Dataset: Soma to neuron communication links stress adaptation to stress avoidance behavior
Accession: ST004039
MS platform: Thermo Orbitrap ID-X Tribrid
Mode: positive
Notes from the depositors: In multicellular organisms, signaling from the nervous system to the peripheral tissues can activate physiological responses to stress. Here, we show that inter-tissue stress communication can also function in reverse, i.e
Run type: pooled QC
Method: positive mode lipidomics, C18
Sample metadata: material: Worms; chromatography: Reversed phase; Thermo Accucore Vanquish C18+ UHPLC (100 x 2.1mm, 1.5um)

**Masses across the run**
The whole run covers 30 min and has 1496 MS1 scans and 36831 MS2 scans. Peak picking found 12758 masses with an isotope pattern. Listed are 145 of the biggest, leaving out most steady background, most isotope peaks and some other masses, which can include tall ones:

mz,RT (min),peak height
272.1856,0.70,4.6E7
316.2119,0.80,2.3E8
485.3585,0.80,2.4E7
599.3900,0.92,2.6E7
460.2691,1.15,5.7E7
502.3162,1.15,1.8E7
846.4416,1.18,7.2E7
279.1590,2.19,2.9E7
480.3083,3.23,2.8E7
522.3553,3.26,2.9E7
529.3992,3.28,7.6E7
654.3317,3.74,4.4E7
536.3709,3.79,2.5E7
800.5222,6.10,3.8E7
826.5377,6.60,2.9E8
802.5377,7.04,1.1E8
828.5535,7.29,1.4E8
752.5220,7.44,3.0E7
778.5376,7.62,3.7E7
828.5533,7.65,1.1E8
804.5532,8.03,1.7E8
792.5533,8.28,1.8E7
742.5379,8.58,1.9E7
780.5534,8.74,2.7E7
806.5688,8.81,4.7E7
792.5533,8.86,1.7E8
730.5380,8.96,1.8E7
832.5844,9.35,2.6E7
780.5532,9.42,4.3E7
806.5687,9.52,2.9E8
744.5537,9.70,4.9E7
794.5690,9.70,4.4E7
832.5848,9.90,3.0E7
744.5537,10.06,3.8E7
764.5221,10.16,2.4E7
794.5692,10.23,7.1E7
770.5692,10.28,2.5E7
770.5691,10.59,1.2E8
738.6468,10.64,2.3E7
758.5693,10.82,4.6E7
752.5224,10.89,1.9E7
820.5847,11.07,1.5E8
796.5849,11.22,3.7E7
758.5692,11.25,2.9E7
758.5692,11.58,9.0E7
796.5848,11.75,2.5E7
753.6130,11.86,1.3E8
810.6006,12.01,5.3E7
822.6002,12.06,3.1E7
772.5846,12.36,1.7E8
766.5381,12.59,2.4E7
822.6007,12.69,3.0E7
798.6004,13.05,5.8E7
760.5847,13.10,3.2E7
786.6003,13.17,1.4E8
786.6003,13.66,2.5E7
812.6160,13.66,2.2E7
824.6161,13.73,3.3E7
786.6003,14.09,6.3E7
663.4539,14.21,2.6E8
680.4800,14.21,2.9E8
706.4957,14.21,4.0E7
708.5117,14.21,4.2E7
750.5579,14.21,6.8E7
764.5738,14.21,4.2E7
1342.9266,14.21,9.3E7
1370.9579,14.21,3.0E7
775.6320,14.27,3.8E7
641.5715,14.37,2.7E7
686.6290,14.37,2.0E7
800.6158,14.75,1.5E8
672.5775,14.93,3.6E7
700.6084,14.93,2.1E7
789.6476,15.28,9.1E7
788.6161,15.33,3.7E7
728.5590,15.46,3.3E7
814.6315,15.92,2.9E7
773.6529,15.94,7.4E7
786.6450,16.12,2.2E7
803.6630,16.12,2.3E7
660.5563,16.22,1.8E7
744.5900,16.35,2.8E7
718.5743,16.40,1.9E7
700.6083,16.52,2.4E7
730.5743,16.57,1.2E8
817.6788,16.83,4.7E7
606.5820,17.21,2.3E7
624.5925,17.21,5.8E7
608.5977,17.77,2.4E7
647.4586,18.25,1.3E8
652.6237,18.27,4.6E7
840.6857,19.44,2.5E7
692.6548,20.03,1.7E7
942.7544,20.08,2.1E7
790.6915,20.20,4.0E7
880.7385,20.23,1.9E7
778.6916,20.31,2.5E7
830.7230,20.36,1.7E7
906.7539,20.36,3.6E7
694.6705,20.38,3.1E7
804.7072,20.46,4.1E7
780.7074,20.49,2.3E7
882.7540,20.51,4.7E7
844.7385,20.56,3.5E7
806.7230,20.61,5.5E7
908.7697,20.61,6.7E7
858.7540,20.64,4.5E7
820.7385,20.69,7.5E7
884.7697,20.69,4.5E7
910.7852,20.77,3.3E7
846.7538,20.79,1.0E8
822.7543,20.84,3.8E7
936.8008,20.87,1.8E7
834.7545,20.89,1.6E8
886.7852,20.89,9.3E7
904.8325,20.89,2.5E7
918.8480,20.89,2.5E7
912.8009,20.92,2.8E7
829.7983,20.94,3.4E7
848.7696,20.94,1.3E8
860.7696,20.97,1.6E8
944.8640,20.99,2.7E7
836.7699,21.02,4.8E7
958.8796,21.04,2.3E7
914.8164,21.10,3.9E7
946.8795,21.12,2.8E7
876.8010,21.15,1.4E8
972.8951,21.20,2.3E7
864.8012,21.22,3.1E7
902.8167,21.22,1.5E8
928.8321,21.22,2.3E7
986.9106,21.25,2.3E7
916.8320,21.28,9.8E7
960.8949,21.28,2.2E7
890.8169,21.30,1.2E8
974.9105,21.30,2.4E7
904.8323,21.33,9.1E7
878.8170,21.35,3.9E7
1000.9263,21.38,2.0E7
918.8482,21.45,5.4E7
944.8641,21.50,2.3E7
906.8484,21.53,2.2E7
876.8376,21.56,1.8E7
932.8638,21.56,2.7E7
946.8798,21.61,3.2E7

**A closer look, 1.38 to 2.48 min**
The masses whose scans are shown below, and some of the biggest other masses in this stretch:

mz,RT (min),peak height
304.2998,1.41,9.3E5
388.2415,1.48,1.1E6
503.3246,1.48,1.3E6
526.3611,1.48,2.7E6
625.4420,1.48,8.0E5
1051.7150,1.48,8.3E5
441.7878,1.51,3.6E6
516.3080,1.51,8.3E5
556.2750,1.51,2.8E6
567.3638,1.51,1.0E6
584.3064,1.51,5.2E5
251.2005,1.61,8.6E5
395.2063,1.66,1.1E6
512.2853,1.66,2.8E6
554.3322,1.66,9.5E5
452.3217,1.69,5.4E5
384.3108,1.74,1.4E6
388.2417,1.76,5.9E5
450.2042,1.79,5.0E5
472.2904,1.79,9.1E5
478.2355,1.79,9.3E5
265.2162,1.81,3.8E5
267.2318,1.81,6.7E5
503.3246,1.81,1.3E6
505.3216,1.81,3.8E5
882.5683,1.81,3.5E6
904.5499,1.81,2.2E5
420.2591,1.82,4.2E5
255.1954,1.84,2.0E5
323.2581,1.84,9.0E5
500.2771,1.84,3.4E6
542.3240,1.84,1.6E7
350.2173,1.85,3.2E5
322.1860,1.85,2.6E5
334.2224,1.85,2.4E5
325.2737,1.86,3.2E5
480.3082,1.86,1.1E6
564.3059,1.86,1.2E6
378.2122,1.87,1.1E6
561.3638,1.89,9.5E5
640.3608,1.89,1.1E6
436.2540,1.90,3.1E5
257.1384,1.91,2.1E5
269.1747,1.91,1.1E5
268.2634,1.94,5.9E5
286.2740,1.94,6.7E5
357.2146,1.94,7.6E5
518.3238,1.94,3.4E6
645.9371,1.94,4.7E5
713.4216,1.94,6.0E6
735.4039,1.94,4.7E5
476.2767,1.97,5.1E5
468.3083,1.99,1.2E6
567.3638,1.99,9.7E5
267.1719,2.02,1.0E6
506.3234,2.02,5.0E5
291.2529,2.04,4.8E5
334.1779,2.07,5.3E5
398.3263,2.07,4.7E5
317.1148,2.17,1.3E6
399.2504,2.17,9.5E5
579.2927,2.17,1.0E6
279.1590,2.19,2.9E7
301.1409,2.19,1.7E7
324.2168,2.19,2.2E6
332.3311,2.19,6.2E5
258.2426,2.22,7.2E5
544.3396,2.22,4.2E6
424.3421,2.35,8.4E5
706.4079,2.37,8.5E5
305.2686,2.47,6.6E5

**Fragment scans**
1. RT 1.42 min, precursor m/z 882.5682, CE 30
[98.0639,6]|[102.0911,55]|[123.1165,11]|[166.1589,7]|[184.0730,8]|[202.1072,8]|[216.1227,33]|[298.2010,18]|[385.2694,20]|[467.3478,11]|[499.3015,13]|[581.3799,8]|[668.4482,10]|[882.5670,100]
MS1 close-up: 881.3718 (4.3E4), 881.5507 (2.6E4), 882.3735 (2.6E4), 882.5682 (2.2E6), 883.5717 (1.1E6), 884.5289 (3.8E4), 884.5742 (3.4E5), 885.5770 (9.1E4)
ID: Fragments with one fitting formula: 166.1589 C11H20N+, 123.1165 C9H15+, 102.0911 C5H12NO+. Formula: undetermined. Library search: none.

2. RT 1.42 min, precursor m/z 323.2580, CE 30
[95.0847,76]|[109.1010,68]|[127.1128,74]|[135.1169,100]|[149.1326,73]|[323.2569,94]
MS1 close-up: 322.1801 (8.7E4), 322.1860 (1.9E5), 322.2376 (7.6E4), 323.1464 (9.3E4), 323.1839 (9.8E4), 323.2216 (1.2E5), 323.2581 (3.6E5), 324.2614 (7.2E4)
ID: Composition C20H35O3+; not identified further. Confidence 0.99.
Annotated peaks:
  323.2569 = precursor
  149.1326 = C11H17+
  135.1169 = C10H15+
  109.1010 = C8H13+
  95.0847 = C7H11+

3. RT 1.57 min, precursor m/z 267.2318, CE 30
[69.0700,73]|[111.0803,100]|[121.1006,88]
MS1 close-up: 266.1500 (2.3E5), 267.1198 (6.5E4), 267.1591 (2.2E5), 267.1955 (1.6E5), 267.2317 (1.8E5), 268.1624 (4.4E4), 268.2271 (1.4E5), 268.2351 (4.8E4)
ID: Composition C17H31O2+; not identified further. Confidence 0.97.
Structure candidates for C17H30O2 [M+H]+, most likely first:
  5-[1-(3,3-dimethylcyclohexyl)ethoxy]-5-methylhex-3-en-2-one, CC(=O)C=CC(C)(C)OC(C)C1CCCC(C)(C)C1 (0.18)
  2-cyclohex-3-en-1-yl-5-ethyl-4-pentyl-1,3-dioxane, CCCCCC1OC(C2CC=CCC2)OCC1CC (0.07)
  not listed (0.75)
Annotated peaks:
  121.1006 = C9H13+
  111.0803 = C7H11O+
  69.0700 = C5H9+

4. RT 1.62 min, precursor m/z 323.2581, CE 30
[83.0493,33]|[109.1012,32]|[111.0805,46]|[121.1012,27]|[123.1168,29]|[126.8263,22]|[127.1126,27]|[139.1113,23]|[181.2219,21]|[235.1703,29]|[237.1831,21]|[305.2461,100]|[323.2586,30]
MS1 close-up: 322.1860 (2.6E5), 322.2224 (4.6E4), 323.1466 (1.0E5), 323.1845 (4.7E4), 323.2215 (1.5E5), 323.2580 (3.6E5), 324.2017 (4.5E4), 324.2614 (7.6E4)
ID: Composition C20H35O3+; not identified further. Confidence 1.00.
Annotated peaks:
  323.2586 = precursor
  305.2461 = C20H33O2+ (H2O lost)
  139.1113 = C9H15O+
  123.1168 = C9H15+
  121.1012 = C9H13+
  111.0805 = C7H11O+
  109.1012 = C8H13+
  83.0493 = C5H7O+

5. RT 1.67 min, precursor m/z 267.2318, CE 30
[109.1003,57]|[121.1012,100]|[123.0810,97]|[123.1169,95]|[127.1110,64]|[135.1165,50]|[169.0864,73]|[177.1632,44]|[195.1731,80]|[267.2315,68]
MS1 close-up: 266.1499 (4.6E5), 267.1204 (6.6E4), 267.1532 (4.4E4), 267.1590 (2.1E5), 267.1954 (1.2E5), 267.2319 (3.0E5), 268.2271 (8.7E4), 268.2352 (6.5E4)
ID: Composition C17H31O2+; not identified further. Confidence 1.00.
Annotated peaks:
  267.2315 = precursor
  195.1731 = C13H23O+ (C4H8O lost)
  177.1632 = C13H21+ (C4H10O2 lost)
  135.1165 = C10H15+
  127.1110 = C8H15O+
  123.1169 = C9H15+
  123.0810 = C8H11O+
  121.1012 = C9H13+
  109.1003 = C8H13+

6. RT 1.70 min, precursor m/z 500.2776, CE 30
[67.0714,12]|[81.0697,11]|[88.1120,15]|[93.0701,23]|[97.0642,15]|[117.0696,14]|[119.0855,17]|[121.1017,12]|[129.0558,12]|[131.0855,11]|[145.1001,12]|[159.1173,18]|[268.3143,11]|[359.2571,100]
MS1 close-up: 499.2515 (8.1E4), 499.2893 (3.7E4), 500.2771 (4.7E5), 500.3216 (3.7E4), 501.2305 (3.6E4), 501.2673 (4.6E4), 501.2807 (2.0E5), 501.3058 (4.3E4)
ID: lysophosphatidylethanolamine; LPE 20:5; C25H42NO7P; [M+H]+. The chain is known only by its carbons and double bonds.
Annotated peaks:
  359.2571 = C23H35O3+
  159.1173 = C12H15+
  145.1001 = C11H13+
  131.0855 = C10H11+
  121.1017 = C9H13+
  119.0855 = C9H11+
  117.0696 = C9H9+
  97.0642 = C6H9O+
  93.0701 = C7H9+
  88.1120 = C5H14N+
  81.0697 = C6H9+

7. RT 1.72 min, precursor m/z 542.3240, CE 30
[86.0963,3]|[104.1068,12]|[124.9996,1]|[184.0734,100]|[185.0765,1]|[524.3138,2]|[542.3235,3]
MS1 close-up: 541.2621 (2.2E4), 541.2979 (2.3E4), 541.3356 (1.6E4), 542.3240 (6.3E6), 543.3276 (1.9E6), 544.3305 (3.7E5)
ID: Level 3: LPC 20:5 | C28H48NO7P | [M+H]+. The chain is known only by its carbons and double bonds.
Annotated peaks:
  542.3235 = precursor
  184.0734 = C5H15NO4P+
  104.1068 = C5H14NO+

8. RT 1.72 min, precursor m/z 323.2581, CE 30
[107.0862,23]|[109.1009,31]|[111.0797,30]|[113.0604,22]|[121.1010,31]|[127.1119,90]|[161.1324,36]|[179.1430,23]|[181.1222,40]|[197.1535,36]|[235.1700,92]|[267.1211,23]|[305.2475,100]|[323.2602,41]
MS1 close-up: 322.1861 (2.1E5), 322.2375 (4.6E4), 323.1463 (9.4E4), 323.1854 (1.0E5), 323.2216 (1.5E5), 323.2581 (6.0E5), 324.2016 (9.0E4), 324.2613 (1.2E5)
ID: Composition C20H35O3+; not identified further. Confidence 1.00.
Annotated peaks:
  323.2602 = precursor
  305.2475 = C20H33O2+ (H2O lost)
  197.1535 = C12H21O2+
  181.1222 = C11H17O2+
  179.1430 = C12H19O+
  161.1324 = C12H17+
  127.1119 = C8H15O+
  121.1010 = C9H13+
  113.0604 = C6H9O2+
  111.0797 = C7H11O+
  109.1009 = C8H13+
  107.0862 = C8H11+

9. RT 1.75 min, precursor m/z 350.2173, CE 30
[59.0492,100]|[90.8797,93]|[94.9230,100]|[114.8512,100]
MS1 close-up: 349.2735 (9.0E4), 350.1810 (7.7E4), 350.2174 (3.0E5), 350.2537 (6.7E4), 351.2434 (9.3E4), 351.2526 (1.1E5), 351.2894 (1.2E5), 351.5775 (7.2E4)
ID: Composition C16H32NO7+; not identified further. A better scan would help confirm this. Some main peaks are unassigned, so the spectrum may be mixed.

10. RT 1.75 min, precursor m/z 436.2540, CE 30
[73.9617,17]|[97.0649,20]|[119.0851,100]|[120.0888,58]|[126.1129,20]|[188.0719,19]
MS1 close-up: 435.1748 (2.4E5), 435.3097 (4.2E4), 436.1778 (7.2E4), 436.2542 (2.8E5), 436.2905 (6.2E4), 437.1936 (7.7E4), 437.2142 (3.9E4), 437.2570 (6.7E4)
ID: Fragments with one fitting formula: 119.0851 C9H11+, 97.0649 C6H9O+. Formula: undetermined. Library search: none.

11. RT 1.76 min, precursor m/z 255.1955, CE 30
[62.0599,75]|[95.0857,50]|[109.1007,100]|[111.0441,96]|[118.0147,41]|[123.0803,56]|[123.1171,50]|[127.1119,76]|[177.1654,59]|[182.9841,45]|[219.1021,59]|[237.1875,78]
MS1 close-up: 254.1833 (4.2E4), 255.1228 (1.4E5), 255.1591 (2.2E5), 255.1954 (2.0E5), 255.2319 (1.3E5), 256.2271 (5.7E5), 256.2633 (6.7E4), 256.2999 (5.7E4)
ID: Composition C15H27O3+; not identified further. Confidence 0.96.
Annotated peaks:
  127.1119 = C8H15O+
  123.1171 = C9H15+
  123.0803 = C8H11O+
  111.0441 = C6H7O2+
  109.1007 = C8H13+
  95.0857 = C7H11+

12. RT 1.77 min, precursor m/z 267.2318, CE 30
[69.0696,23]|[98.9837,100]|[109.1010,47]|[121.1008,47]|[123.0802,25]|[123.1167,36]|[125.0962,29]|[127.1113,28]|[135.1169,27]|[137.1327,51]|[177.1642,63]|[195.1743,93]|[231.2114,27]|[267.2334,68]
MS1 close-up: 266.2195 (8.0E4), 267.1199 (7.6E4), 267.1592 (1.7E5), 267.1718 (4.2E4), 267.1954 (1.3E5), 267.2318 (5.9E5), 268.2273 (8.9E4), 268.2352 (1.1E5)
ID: Precursor loses 2 H2O to 231.2114. Fragments with one fitting formula: 137.1327 C10H17+, 135.1169 C10H15+, 127.1113 C8H15O+, 125.0962 C8H13O+, 123.1167 C9H15+, 123.0802 C8H11O+, 121.1008 C9H13+, 109.1010 C8H13+, 69.0696 C5H9+. Formula: undetermined. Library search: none.

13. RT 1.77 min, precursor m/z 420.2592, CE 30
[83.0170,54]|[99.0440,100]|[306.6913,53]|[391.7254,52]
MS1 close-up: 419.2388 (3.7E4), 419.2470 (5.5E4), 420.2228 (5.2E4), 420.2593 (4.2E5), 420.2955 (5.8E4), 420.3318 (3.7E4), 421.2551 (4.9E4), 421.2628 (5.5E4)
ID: Best ion formula, uncertain: C20H38NO8+. A better scan would help confirm this. Some main peaks are unassigned, so the spectrum may be mixed.

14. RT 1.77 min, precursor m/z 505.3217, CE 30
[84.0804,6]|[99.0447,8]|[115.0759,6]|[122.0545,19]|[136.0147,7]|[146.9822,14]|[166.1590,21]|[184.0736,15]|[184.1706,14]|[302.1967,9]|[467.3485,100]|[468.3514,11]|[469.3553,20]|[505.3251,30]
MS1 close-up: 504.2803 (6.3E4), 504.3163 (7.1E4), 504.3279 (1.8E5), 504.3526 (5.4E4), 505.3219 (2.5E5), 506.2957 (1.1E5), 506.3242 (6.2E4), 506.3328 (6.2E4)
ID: Fragments with one fitting formula: 166.1590 C11H20N+, 84.0804 C5H10N+. Formula: undetermined. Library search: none.

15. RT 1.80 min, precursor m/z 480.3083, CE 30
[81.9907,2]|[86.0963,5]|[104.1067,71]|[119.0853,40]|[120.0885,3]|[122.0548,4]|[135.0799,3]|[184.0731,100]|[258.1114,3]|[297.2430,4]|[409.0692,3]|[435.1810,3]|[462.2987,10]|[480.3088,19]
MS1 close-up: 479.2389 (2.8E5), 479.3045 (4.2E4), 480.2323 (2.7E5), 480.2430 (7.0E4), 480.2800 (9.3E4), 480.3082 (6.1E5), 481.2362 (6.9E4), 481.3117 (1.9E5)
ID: Fragments are those of a lysophosphatidylcholine. Mass fits LPC 15:1, C23H46NO7P, as [M+H]+.
Annotated peaks:
  480.3088 = precursor
  184.0731 = C5H15NO4P+
  119.0853 = C9H11+
  104.1067 = C5H14NO+
  86.0963 = C5H12N+

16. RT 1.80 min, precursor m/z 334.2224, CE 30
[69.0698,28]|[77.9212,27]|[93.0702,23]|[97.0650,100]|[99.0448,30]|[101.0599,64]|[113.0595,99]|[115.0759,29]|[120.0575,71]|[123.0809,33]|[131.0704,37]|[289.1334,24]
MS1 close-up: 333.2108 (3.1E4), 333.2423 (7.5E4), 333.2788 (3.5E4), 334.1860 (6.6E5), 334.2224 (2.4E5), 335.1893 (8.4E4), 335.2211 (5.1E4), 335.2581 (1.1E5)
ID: Best ion formula, uncertain: C16H32NO6+. Confidence 0.73. The spectrum may be mixed.
Annotated peaks:
  131.0704 = C6H11O3+
  123.0809 = C8H11O+
  120.0575 = C8H8O+•
  115.0759 = C6H11O2+
  113.0595 = C6H9O2+
  101.0599 = C5H9O2+
  99.0448 = C5H7O2+
  97.0650 = C6H9O+
  93.0702 = C7H9+
  69.0698 = C5H9+

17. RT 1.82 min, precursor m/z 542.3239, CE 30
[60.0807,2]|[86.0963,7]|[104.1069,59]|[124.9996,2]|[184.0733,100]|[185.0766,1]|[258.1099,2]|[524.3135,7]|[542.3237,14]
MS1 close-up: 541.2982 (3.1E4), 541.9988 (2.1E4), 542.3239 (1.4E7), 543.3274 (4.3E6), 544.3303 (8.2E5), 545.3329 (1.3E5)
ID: lysophosphatidylcholine; LPC 20:5; C28H48NO7P; [M+H]+.
Annotated peaks:
  542.3237 = precursor
  524.3135 = C28H47NO6P+ (H2O lost)
  184.0733 = C5H15NO4P+
  104.1069 = C5H14NO+
  86.0963 = C5H12N+

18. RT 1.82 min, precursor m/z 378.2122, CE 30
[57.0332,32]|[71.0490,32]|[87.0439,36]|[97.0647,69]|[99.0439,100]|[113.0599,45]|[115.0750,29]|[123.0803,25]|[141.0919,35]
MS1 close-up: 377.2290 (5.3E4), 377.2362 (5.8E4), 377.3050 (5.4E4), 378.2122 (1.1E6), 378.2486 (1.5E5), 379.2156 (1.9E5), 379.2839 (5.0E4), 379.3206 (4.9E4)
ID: Composition C17H32NO8+; not identified further. Confidence 0.98.
Annotated peaks:
  123.0803 = C8H11O+
  115.0750 = C6H11O2+
  113.0599 = C6H9O2+
  99.0439 = C5H7O2+
  97.0647 = C6H9O+
  87.0439 = C4H7O2+
  71.0490 = C4H7O+
  57.0332 = C3H5O+

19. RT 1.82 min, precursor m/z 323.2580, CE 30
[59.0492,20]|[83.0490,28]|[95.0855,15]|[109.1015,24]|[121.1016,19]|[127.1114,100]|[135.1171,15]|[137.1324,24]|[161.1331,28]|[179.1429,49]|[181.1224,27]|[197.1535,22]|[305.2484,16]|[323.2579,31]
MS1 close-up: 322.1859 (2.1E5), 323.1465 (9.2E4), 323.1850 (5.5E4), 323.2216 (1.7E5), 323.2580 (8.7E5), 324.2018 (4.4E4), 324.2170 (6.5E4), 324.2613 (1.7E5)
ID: Composition C20H35O3+; not identified further. Confidence 1.00.
Annotated peaks:
  323.2579 = precursor
  197.1535 = C12H21O2+
  181.1224 = C11H17O2+
  179.1429 = C12H19O+
  161.1331 = C12H17+
  137.1324 = C10H17+
  135.1171 = C10H15+
  127.1114 = C8H15O+
  121.1016 = C9H13+
  109.1015 = C8H13+
  95.0855 = C7H11+
  83.0490 = C5H7O+
  59.0492 = C3H7O+

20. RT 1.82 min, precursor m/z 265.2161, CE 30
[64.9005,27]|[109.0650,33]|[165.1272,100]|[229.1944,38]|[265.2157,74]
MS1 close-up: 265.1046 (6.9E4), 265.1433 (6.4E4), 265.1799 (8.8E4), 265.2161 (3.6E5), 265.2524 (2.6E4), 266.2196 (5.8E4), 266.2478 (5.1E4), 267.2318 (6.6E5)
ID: Composition C17H29O2+; not identified further. Confidence 0.92.
Annotated peaks:
  265.2157 = precursor
  229.1944 = C17H25+ (2 H2O lost)
  165.1272 = C11H17O+
  109.0650 = C7H9O+

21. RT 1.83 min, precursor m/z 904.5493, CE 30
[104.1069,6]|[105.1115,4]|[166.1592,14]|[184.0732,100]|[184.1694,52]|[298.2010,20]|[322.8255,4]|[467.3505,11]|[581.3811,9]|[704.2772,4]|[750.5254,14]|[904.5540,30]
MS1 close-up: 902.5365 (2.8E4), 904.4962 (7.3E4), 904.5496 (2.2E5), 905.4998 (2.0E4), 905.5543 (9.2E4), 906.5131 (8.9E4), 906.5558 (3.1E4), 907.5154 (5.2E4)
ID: Fragments with one fitting formula: 166.1592 C11H20N+, 104.1069 C5H14NO+. Formula: undetermined. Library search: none.

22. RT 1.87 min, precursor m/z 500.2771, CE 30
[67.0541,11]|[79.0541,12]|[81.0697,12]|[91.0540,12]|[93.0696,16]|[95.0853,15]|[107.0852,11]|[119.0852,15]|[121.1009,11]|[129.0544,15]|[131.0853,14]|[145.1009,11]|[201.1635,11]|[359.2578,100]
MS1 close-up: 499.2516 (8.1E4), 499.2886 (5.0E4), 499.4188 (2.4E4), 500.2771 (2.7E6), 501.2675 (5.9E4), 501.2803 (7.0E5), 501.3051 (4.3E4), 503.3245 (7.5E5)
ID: Lipid: LPE 20:5 (C25H42NO7P, [M+H]+).
Annotated peaks:
  359.2578 = C23H35O3+
  201.1635 = C15H21+
  145.1009 = C11H13+
  131.0853 = C10H11+
  129.0544 = C6H9O3+
  121.1009 = C9H13+
  119.0852 = C9H11+
  107.0852 = C8H11+
  95.0853 = C7H11+
  93.0696 = C7H9+
  91.0540 = C7H7+
  81.0697 = C6H9+
  79.0541 = C6H7+
  67.0541 = C5H7+

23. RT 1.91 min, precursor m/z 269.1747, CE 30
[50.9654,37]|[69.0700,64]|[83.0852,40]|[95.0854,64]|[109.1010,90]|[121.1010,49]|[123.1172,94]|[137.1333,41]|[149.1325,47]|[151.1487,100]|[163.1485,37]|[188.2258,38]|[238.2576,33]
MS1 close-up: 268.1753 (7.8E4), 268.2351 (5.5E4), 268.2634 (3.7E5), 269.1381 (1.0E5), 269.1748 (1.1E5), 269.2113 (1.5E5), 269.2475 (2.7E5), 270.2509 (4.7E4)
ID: Composition C15H25O4+; not identified further. Confidence 0.97.
Structure candidates for C15H24O4 [M+H]+, most likely first:
  bis[(E)-hex-2-enyl] propanedioate, CCCC=CCOC(=O)CC(=O)OCC=CCCC (0.06)
  9-prop-2-enoyloxynonyl prop-2-enoate, C=CC(=O)OCCCCCCCCCOC(=O)C=C (0.04)
  not listed (0.90)
Annotated peaks:
  163.1485 = C12H19+
  151.1487 = C11H19+
  149.1325 = C11H17+
  137.1333 = C10H17+
  123.1172 = C9H15+
  121.1010 = C9H13+
  109.1010 = C8H13+
  95.0854 = C7H11+
  83.0852 = C6H11+
  69.0700 = C5H9+

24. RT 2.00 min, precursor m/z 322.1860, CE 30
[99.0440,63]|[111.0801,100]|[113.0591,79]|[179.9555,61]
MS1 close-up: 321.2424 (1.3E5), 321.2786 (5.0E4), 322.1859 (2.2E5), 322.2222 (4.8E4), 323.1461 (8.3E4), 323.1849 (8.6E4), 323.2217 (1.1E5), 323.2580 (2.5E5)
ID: Best ion formula, uncertain: C14H28NO7+. Confidence 0.86.
Annotated peaks:
  113.0591 = C6H9O2+
  111.0801 = C7H11O+
  99.0440 = C5H7O2+

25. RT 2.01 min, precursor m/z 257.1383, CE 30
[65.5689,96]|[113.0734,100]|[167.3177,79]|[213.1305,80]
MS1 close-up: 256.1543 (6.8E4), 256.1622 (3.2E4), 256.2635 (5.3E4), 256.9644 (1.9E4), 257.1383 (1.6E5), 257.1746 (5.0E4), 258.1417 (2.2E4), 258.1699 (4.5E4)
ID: Composition C13H21O5+; not identified further. This ion alone may not settle the call. Some main peaks are unassigned, so the spectrum may be mixed.

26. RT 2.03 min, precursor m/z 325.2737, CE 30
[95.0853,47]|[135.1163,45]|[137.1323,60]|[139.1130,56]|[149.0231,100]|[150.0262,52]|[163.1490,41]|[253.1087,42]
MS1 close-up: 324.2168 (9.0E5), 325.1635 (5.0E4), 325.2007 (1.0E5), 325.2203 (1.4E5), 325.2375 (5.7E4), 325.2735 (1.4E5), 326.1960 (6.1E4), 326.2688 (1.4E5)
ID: Best ion formula, uncertain: C20H37O3+. A better scan would help confirm this. The spectrum may be mixed.

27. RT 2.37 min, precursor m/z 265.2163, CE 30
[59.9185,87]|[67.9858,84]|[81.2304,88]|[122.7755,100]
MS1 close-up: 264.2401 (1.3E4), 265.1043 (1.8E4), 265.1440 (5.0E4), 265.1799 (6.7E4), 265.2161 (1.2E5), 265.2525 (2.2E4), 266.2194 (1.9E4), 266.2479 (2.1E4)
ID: Best ion formula, uncertain: C17H29O2+. This ion alone may not settle the call. Some main peaks are unassigned, so the spectrum may be mixed. The spectrum may be mixed.

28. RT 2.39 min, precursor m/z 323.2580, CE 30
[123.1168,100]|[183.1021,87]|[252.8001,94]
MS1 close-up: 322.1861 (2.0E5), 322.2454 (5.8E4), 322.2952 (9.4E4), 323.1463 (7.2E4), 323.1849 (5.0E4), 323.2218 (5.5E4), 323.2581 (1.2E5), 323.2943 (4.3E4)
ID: Composition C20H35O3+; not identified further. Confidence 0.92.
Annotated peaks:
  183.1021 = C10H15O3+
  123.1168 = C9H15+

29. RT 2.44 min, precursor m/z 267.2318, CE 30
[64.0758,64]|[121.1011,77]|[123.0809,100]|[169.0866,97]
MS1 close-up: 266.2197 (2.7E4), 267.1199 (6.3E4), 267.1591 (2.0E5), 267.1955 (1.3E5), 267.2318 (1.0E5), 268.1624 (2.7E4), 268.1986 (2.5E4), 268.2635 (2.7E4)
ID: Composition C17H31O2+; not identified further. Possibly formed in the source. Confidence 0.92.
Annotated peaks:
  123.0809 = C8H11O+
  121.1011 = C9H13+

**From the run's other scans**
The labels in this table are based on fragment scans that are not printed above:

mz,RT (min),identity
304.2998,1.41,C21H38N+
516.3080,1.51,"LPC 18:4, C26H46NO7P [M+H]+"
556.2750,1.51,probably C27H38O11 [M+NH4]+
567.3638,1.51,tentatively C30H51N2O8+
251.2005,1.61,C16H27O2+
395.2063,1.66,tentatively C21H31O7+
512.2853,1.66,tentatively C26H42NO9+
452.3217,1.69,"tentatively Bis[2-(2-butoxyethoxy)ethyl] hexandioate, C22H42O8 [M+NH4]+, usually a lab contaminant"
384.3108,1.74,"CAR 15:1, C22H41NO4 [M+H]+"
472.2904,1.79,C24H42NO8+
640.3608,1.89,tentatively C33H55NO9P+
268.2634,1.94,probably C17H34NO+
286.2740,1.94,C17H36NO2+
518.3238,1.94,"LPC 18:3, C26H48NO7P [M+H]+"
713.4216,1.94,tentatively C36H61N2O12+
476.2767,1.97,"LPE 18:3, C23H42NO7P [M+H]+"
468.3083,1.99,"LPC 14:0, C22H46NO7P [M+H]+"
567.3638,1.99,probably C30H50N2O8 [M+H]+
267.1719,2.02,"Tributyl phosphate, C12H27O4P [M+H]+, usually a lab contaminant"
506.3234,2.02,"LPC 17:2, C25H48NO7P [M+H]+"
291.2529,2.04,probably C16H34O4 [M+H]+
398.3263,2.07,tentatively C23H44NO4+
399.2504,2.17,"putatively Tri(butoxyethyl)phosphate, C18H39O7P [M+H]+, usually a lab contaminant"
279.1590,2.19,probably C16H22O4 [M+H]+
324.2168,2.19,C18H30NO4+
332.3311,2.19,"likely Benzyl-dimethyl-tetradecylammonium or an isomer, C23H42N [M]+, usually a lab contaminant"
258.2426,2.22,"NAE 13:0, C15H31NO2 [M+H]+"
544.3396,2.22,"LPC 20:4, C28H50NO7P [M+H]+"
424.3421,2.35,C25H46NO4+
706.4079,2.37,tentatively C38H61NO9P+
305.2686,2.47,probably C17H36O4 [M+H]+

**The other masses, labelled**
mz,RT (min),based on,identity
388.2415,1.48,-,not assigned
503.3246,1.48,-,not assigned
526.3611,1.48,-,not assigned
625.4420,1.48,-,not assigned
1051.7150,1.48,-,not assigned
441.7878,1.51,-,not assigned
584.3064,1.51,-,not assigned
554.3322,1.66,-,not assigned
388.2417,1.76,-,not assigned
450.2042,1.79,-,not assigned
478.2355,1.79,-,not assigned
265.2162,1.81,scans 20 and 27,C17H29O2+
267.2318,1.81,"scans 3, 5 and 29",C17H31O2+
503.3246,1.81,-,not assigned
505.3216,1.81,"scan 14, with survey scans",probably an isotope peak of 503.3246
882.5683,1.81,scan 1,not assigned
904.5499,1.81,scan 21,not assigned
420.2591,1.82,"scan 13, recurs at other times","tentatively C20H38NO8+ (the spectrum may be mixed) (perhaps background, or a peak's tail)"
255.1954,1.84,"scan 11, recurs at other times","C15H27O3+ (perhaps background, or a peak's tail)"
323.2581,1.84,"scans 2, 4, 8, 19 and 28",C20H35O3+
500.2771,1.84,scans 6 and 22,"LPE 20:5, C25H42NO7P [M+H]+"
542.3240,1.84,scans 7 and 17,"LPC 20:5, C28H48NO7P [M+H]+"
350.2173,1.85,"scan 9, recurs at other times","probably C16H32NO7+ (the spectrum may be mixed) (perhaps background, or a peak's tail)"
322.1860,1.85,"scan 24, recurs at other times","tentatively C14H28NO7+ (perhaps background, or a peak's tail)"
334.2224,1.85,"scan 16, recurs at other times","tentatively C16H32NO6+ (the spectrum may be mixed) (perhaps background, or a peak's tail)"
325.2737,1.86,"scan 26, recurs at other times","tentatively C20H37O3+ (the spectrum may be mixed) (perhaps background, or a peak's tail)"
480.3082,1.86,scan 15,"LPC 15:1, C23H46NO7P [M+H]+"
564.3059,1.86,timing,probably [M+Na]+ of the molecule that gives 542.3240 (LPC 20:5)
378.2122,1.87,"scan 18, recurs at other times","C17H32NO8+ (perhaps background, or a peak's tail)"
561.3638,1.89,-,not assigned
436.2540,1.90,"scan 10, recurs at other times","not assigned (perhaps background, or a peak's tail)"
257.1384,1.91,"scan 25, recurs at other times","probably C13H21O5+ (the spectrum may be mixed) (perhaps background, or a peak's tail)"
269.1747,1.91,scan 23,C15H25O4+
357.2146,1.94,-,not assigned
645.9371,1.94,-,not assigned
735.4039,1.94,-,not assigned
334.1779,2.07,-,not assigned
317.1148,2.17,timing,probably [M+K]+ of the molecule that gives 279.1590 (C16H22O4)
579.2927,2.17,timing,probably [2M+Na]+ of the molecule that gives 279.1590 (C16H22O4)
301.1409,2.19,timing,probably [M+Na]+ of the molecule that gives 279.1590 (C16H22O4)

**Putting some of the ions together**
- At 1.84 min, 2 masses probably come from one molecule, LPC 20:5 (C28H48NO7P): 542.3240 [M+H]+ and 564.3059 [M+Na]+.
- At 2.19 min, 4 masses probably come from one molecule, C16H22O4: 279.1590 [M+H]+, 301.1409 [M+Na]+, 317.1148 [M+K]+ and 579.2927 [2M+Na]+.